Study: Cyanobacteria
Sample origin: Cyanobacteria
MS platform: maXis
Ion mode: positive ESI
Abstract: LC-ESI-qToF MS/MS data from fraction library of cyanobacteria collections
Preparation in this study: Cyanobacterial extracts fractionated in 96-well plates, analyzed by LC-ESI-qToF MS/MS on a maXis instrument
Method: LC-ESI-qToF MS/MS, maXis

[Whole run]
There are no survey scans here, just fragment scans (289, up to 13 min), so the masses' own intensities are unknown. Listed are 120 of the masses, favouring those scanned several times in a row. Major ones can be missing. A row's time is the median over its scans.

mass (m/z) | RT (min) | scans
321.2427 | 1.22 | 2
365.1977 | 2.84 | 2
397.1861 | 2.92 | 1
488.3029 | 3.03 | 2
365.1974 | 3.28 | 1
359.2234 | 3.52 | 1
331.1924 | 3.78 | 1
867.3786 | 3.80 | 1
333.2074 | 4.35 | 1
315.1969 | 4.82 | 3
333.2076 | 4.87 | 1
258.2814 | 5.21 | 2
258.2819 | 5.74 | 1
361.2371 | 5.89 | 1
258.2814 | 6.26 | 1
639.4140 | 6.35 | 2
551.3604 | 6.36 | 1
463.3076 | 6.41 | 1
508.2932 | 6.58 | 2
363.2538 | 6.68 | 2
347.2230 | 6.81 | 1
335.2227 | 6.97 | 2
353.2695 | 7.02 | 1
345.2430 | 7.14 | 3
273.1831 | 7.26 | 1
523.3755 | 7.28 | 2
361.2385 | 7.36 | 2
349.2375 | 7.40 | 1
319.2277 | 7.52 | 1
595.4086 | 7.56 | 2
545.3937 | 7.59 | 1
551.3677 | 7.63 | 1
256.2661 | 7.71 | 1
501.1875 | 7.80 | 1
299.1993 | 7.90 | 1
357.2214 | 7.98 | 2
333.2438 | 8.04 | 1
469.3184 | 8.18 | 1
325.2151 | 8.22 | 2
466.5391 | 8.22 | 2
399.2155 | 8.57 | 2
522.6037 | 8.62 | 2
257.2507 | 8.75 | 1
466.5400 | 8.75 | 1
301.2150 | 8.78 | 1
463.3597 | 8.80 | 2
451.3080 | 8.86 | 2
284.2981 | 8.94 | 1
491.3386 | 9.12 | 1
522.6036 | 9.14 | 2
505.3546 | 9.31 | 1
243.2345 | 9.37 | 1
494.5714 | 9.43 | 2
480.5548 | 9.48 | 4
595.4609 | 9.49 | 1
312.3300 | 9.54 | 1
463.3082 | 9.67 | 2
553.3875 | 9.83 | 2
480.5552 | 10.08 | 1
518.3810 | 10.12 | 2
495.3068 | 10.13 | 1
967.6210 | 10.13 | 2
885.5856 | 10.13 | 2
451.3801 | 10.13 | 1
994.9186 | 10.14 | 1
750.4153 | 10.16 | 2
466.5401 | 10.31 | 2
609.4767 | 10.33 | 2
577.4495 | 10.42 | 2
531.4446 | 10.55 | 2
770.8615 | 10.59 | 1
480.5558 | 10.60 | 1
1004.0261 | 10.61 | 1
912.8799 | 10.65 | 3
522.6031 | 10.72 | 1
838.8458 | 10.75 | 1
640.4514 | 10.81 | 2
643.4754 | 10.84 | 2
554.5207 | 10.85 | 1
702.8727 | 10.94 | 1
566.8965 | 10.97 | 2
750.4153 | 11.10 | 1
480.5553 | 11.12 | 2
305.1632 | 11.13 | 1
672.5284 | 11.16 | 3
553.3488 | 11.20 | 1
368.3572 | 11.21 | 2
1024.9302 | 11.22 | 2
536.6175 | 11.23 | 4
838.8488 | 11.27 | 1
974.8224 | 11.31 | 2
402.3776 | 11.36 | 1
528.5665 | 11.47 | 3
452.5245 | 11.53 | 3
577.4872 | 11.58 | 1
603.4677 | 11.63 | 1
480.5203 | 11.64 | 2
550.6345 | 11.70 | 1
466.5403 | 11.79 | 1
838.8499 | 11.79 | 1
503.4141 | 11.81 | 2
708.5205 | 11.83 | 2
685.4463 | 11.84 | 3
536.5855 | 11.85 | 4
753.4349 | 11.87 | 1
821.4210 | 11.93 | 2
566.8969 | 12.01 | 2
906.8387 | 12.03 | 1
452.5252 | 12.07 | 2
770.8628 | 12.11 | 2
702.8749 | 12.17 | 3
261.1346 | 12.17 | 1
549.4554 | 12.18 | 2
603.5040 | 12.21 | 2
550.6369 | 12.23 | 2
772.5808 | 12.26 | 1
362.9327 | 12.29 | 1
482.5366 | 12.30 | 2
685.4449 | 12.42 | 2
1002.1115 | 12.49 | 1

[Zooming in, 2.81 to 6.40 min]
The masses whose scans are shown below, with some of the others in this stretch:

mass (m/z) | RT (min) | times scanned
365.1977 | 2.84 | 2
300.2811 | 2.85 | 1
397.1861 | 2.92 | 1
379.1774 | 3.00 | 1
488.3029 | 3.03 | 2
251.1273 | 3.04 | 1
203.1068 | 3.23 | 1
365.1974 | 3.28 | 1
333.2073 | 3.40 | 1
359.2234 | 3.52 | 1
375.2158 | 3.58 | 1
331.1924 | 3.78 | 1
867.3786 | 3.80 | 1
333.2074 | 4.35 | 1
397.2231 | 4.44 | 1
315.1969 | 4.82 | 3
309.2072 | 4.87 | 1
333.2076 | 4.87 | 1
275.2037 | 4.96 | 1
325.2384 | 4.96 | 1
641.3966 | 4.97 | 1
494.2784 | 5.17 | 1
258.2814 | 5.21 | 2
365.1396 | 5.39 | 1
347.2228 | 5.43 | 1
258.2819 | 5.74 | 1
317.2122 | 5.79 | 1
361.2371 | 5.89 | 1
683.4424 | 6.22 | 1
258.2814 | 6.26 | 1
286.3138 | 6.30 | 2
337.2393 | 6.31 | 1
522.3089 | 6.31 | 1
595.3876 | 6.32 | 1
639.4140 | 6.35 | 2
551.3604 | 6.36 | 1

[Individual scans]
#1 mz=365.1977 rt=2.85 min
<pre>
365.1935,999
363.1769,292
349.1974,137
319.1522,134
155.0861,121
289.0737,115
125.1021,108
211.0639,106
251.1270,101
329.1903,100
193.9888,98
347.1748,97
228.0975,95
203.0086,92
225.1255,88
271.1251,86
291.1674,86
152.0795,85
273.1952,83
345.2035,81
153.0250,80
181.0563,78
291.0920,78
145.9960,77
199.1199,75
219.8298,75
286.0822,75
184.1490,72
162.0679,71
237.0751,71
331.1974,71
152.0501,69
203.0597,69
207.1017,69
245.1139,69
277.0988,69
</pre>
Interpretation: Tentative composition C18H30NaO6+. A better scan would help confirm this.

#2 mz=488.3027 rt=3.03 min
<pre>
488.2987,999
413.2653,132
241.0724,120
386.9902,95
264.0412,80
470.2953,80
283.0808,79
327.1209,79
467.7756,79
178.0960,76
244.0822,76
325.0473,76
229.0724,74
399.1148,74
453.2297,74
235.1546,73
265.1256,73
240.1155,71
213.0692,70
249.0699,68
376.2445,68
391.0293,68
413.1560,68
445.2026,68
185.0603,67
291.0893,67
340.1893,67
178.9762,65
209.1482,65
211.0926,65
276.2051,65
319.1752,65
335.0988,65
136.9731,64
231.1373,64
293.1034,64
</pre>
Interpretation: Tentative composition C26H43NNaO6+. A better scan would help confirm this. Estimated probability 0.75.
Assigned peaks: 185.0603 C12H9O2+ | 211.0926 C9H16NaO4+ | 229.0724 C10H13O6+ | 235.1546 C11H23O5+ | 241.0724 C11H13O6+ | 244.0822 C10H14NO6+ | 293.1034 C15H17O6+ | 340.1893 C19H27NNaO3+ (C7H16O3 lost) | 413.2653 C24H38NaO4+ (C2H5NO2 lost) | 488.2987 precursor

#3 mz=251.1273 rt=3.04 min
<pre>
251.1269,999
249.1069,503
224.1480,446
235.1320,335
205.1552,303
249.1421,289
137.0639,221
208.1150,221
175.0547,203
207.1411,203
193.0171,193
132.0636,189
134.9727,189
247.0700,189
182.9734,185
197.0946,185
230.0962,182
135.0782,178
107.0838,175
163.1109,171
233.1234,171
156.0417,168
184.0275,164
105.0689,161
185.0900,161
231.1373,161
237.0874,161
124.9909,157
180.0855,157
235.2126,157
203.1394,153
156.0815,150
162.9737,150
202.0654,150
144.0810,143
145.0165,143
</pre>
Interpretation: Tentative composition C12H20NaO4+. A better scan would help confirm this. Some main peaks are unassigned, so the spectrum may be mixed.

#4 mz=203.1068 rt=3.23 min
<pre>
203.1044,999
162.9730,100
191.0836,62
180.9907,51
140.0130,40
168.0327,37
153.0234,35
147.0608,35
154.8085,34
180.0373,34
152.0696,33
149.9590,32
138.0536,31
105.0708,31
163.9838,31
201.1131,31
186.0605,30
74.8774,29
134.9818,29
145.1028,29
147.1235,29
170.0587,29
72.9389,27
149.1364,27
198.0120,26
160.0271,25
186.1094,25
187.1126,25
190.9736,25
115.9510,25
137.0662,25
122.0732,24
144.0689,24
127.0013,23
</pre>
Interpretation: Tentative composition C11H16NaO2+. This ion alone may not settle the call.

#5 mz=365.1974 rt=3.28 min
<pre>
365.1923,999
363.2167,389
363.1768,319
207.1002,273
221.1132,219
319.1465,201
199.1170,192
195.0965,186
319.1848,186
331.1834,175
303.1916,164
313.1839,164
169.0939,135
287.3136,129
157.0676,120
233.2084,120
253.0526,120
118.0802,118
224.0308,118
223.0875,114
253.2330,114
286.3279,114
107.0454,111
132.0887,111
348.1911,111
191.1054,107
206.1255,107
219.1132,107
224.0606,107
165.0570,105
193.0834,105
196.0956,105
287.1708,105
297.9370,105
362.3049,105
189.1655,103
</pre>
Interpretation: Tentative composition C18H30NaO6+. A better scan would help confirm this.

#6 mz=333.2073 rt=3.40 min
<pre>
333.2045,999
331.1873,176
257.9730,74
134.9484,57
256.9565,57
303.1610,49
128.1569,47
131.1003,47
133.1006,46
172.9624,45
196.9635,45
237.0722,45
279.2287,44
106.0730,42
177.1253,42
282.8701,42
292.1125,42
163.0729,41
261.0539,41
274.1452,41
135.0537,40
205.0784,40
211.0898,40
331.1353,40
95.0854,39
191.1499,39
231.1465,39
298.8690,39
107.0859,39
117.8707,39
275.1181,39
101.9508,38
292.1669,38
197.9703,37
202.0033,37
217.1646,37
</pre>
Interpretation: Tentative composition C20H29O4+. A better scan would help confirm this.

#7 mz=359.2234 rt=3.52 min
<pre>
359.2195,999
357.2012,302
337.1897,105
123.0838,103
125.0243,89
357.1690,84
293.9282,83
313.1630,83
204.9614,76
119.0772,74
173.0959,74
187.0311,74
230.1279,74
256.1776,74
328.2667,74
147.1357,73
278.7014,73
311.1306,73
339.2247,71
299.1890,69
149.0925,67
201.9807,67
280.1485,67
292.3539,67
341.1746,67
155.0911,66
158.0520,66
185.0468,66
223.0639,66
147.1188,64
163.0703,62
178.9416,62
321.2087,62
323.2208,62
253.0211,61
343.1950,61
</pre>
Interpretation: Tentative composition C22H31O4+. A better scan would help confirm this.

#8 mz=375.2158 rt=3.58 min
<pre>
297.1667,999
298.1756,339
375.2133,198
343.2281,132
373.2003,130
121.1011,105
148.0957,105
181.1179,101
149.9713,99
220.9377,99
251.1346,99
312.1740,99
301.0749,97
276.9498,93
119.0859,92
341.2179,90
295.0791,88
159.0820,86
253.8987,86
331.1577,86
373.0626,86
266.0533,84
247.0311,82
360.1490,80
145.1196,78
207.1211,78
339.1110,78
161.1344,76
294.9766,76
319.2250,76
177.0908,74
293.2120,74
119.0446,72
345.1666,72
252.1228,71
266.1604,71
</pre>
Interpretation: Tentative composition C22H31O5+. A better scan would help confirm this. Estimated probability 0.61.
Assigned peaks: 119.0859 C9H11+ | 121.1011 C9H13+ | 159.0820 C11H11O+ | 177.0908 C11H13O2+ (C11H18O3 lost) | 207.1211 C9H19O5+ (C13H12 lost) | 293.2120 C18H29O3+ (C4H2O2 lost) | 297.1667 C16H25O5+ (C6H6 lost) | 319.2250 C20H31O3+ (C2O2 lost) | 331.1577 C19H23O5+ (C3H8 lost) | 345.1666 C20H25O5+ (C2H6 lost) | 375.2133 precursor

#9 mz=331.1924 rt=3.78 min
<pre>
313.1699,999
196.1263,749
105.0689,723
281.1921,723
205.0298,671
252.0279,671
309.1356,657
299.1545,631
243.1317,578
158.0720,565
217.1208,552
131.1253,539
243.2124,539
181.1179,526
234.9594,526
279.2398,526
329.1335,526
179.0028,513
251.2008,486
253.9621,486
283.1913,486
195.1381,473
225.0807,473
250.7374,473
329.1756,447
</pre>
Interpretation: Tentative composition C20H27O4+. A better scan would help confirm this.

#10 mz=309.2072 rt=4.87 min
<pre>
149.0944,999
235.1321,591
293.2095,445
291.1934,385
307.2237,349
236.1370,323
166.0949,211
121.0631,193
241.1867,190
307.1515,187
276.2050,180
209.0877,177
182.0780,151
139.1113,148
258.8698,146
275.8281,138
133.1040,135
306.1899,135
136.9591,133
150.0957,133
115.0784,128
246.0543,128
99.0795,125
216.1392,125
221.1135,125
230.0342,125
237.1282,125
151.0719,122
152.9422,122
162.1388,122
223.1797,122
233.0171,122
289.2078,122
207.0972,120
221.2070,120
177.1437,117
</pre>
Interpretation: Tentative composition C18H29O4+.

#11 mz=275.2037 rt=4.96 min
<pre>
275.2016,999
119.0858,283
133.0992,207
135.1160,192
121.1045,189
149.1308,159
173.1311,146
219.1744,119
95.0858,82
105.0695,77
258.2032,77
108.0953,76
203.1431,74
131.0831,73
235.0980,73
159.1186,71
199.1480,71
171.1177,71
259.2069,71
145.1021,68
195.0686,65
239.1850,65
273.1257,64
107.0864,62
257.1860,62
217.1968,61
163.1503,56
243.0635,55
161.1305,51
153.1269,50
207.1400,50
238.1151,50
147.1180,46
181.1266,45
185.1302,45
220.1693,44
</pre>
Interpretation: Tentative composition C18H27O2+. A better scan would help confirm this. Estimated probability 0.66.
Assigned peaks: 95.0858 C7H11+ (C11H16O2 lost) | 105.0695 C8H9+ (C10H18O2 lost) | 107.0864 C8H11+ (C10H16O2 lost) | 119.0858 C9H11+ (C9H16O2 lost) | 133.0992 C10H13+ (C8H14O2 lost) | 135.1160 C10H15+ (C8H12O2 lost) | 145.1021 C11H13+ (C7H14O2 lost) | 147.1180 C11H15+ (C7H12O2 lost) | 149.1308 C11H17+ (C7H10O2 lost) | 153.1269 C10H17O+ (C8H10O lost) | 159.1186 C12H15+ (C6H12O2 lost) | 161.1305 C12H17+ (C6H10O2 lost) | 171.1177 C13H15+ (C5H12O2 lost) | 173.1311 C13H17+ (C5H10O2 lost) | 185.1302 C14H17+ (C4H10O2 lost) | 199.1480 C15H19+ (C3H8O2 lost) | 203.1431 C14H19O+ (C4H8O lost) | 207.1400 C13H19O2+ (C5H8 lost) | 217.1968 C16H25+ (C2H2O2 lost) | 219.1744 C15H23O+ (C3H4O lost) | 275.2016 precursor

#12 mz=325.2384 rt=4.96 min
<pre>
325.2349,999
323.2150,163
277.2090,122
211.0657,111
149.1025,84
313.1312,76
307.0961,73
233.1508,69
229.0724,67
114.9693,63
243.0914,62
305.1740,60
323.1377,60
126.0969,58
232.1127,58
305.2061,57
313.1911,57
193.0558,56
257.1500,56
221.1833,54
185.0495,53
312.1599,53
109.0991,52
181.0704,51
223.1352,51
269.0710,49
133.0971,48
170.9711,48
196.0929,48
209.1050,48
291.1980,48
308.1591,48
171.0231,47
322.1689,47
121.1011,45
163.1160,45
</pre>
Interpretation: Tentative composition C17H34NaO4+. This ion alone may not settle the call.

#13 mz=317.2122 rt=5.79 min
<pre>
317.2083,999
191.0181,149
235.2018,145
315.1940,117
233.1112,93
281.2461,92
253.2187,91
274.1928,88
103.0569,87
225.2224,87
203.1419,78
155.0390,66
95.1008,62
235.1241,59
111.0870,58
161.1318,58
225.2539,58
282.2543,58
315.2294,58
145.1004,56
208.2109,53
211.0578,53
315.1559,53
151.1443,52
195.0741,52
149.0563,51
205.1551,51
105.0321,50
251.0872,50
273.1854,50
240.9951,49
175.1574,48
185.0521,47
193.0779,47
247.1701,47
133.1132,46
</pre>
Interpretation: Tentative composition C20H29O3+. A better scan would help confirm this.

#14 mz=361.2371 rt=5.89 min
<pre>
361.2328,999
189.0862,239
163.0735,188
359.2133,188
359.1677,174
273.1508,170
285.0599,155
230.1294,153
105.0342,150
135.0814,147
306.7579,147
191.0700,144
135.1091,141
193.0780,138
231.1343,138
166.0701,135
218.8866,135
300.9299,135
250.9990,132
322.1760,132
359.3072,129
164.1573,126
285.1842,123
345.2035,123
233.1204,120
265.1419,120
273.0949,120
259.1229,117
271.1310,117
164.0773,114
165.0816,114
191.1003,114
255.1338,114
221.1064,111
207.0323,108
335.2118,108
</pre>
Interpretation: Tentative composition C22H33O4+. A better scan would help confirm this. Some main peaks are unassigned, so the spectrum may be mixed.

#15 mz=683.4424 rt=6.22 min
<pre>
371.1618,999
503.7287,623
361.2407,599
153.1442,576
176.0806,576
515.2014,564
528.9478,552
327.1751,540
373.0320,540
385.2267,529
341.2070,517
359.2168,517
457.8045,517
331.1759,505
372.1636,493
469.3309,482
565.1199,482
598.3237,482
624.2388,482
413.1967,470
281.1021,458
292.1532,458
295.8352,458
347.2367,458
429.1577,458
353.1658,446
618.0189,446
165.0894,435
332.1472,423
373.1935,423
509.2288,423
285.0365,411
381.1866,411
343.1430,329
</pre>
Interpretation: Tentative composition C35H64NaO11+. This ion alone may not settle the call. Estimated probability 0.64.
Assigned peaks: 359.2168 C20H32NaO4+ | 361.2407 C22H33O4+ | 381.1866 C18H30NaO7+ | 413.1967 C17H33O11+

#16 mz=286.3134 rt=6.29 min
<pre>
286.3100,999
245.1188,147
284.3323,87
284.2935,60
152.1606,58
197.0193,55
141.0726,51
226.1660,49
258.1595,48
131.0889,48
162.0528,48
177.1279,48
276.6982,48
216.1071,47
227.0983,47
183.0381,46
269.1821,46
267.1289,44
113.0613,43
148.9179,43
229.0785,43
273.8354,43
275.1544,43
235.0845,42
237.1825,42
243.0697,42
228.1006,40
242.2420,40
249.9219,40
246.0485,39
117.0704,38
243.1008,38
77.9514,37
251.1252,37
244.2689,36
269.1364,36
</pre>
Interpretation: Tentative composition C18H40NO+. A better scan would help confirm this.

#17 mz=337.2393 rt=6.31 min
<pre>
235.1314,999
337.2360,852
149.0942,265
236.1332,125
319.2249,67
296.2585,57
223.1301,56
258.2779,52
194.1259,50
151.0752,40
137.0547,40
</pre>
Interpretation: Tentative composition C20H33O4+. A better scan would help confirm this. Estimated probability 0.73.
Assigned peaks: 149.0942 C10H13O+ (C10H20O3 lost) | 151.0752 C9H11O2+ (C11H22O2 lost) | 223.1301 C13H19O3+ (C7H14O lost) | 235.1314 C14H19O3+ (C6H14O lost) | 319.2249 C20H31O3+ (H2O lost) | 337.2360 precursor

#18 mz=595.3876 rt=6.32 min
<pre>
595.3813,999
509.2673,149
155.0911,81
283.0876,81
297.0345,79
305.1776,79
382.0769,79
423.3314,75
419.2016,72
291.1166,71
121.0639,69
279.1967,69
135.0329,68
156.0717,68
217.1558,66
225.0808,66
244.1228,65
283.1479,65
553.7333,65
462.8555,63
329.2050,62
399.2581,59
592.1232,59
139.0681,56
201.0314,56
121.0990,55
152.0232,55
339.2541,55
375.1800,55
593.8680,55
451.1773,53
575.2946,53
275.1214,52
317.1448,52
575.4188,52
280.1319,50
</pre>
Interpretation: Tentative composition C31H56NaO9+. This ion alone may not settle the call.

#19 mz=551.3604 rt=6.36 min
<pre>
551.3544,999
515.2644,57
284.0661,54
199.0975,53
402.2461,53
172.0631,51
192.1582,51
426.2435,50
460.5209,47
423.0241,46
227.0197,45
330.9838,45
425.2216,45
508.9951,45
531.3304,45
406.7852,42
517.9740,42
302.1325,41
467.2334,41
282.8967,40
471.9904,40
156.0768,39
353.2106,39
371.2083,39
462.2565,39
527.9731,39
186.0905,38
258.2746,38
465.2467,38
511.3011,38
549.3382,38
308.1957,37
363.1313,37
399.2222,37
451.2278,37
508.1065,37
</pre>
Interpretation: Tentative composition C29H52NaO8+. This ion alone may not settle the call.

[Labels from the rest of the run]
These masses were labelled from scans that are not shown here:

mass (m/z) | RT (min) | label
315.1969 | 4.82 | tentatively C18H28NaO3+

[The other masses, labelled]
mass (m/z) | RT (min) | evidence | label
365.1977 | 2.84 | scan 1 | tentatively C18H30NaO6+
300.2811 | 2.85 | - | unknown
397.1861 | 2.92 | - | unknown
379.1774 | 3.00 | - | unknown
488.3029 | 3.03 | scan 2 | tentatively C26H43NNaO6+
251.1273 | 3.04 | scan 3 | tentatively C12H20NaO4+ (the spectrum may be mixed)
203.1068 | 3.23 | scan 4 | tentatively C11H16NaO2+
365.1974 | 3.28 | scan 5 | tentatively C18H30NaO6+
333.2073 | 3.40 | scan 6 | tentatively C20H29O4+
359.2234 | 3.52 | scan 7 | tentatively C22H31O4+
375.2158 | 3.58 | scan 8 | tentatively C22H31O5+
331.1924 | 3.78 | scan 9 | tentatively C20H27O4+
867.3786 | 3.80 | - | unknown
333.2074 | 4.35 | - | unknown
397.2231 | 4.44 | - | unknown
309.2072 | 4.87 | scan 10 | tentatively C18H29O4+
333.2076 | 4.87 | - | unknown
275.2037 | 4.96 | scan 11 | tentatively C18H27O2+
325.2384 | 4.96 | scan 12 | tentatively C17H34NaO4+
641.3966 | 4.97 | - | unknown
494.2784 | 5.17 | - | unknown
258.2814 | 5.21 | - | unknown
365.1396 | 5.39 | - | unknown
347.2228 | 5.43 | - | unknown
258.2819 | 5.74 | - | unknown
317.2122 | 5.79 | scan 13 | tentatively C20H29O3+
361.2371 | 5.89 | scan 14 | tentatively C22H33O4+ (the spectrum may be mixed)
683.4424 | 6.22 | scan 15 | tentatively C35H64NaO11+, in a PEG-type series, so probably a contaminant
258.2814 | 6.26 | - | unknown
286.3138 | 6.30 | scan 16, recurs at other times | tentatively C18H40NO+ (perhaps background, or a peak's tail)
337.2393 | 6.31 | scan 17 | tentatively C20H33O4+
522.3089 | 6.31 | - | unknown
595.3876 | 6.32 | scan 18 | tentatively C31H56NaO9+, in a PEG-type series, so probably a contaminant
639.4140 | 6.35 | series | likely an ethoxylated polymer, one of a series with steps of C2H4O
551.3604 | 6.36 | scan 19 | tentatively C29H52NaO8+, in a PEG-type series, so probably a contaminant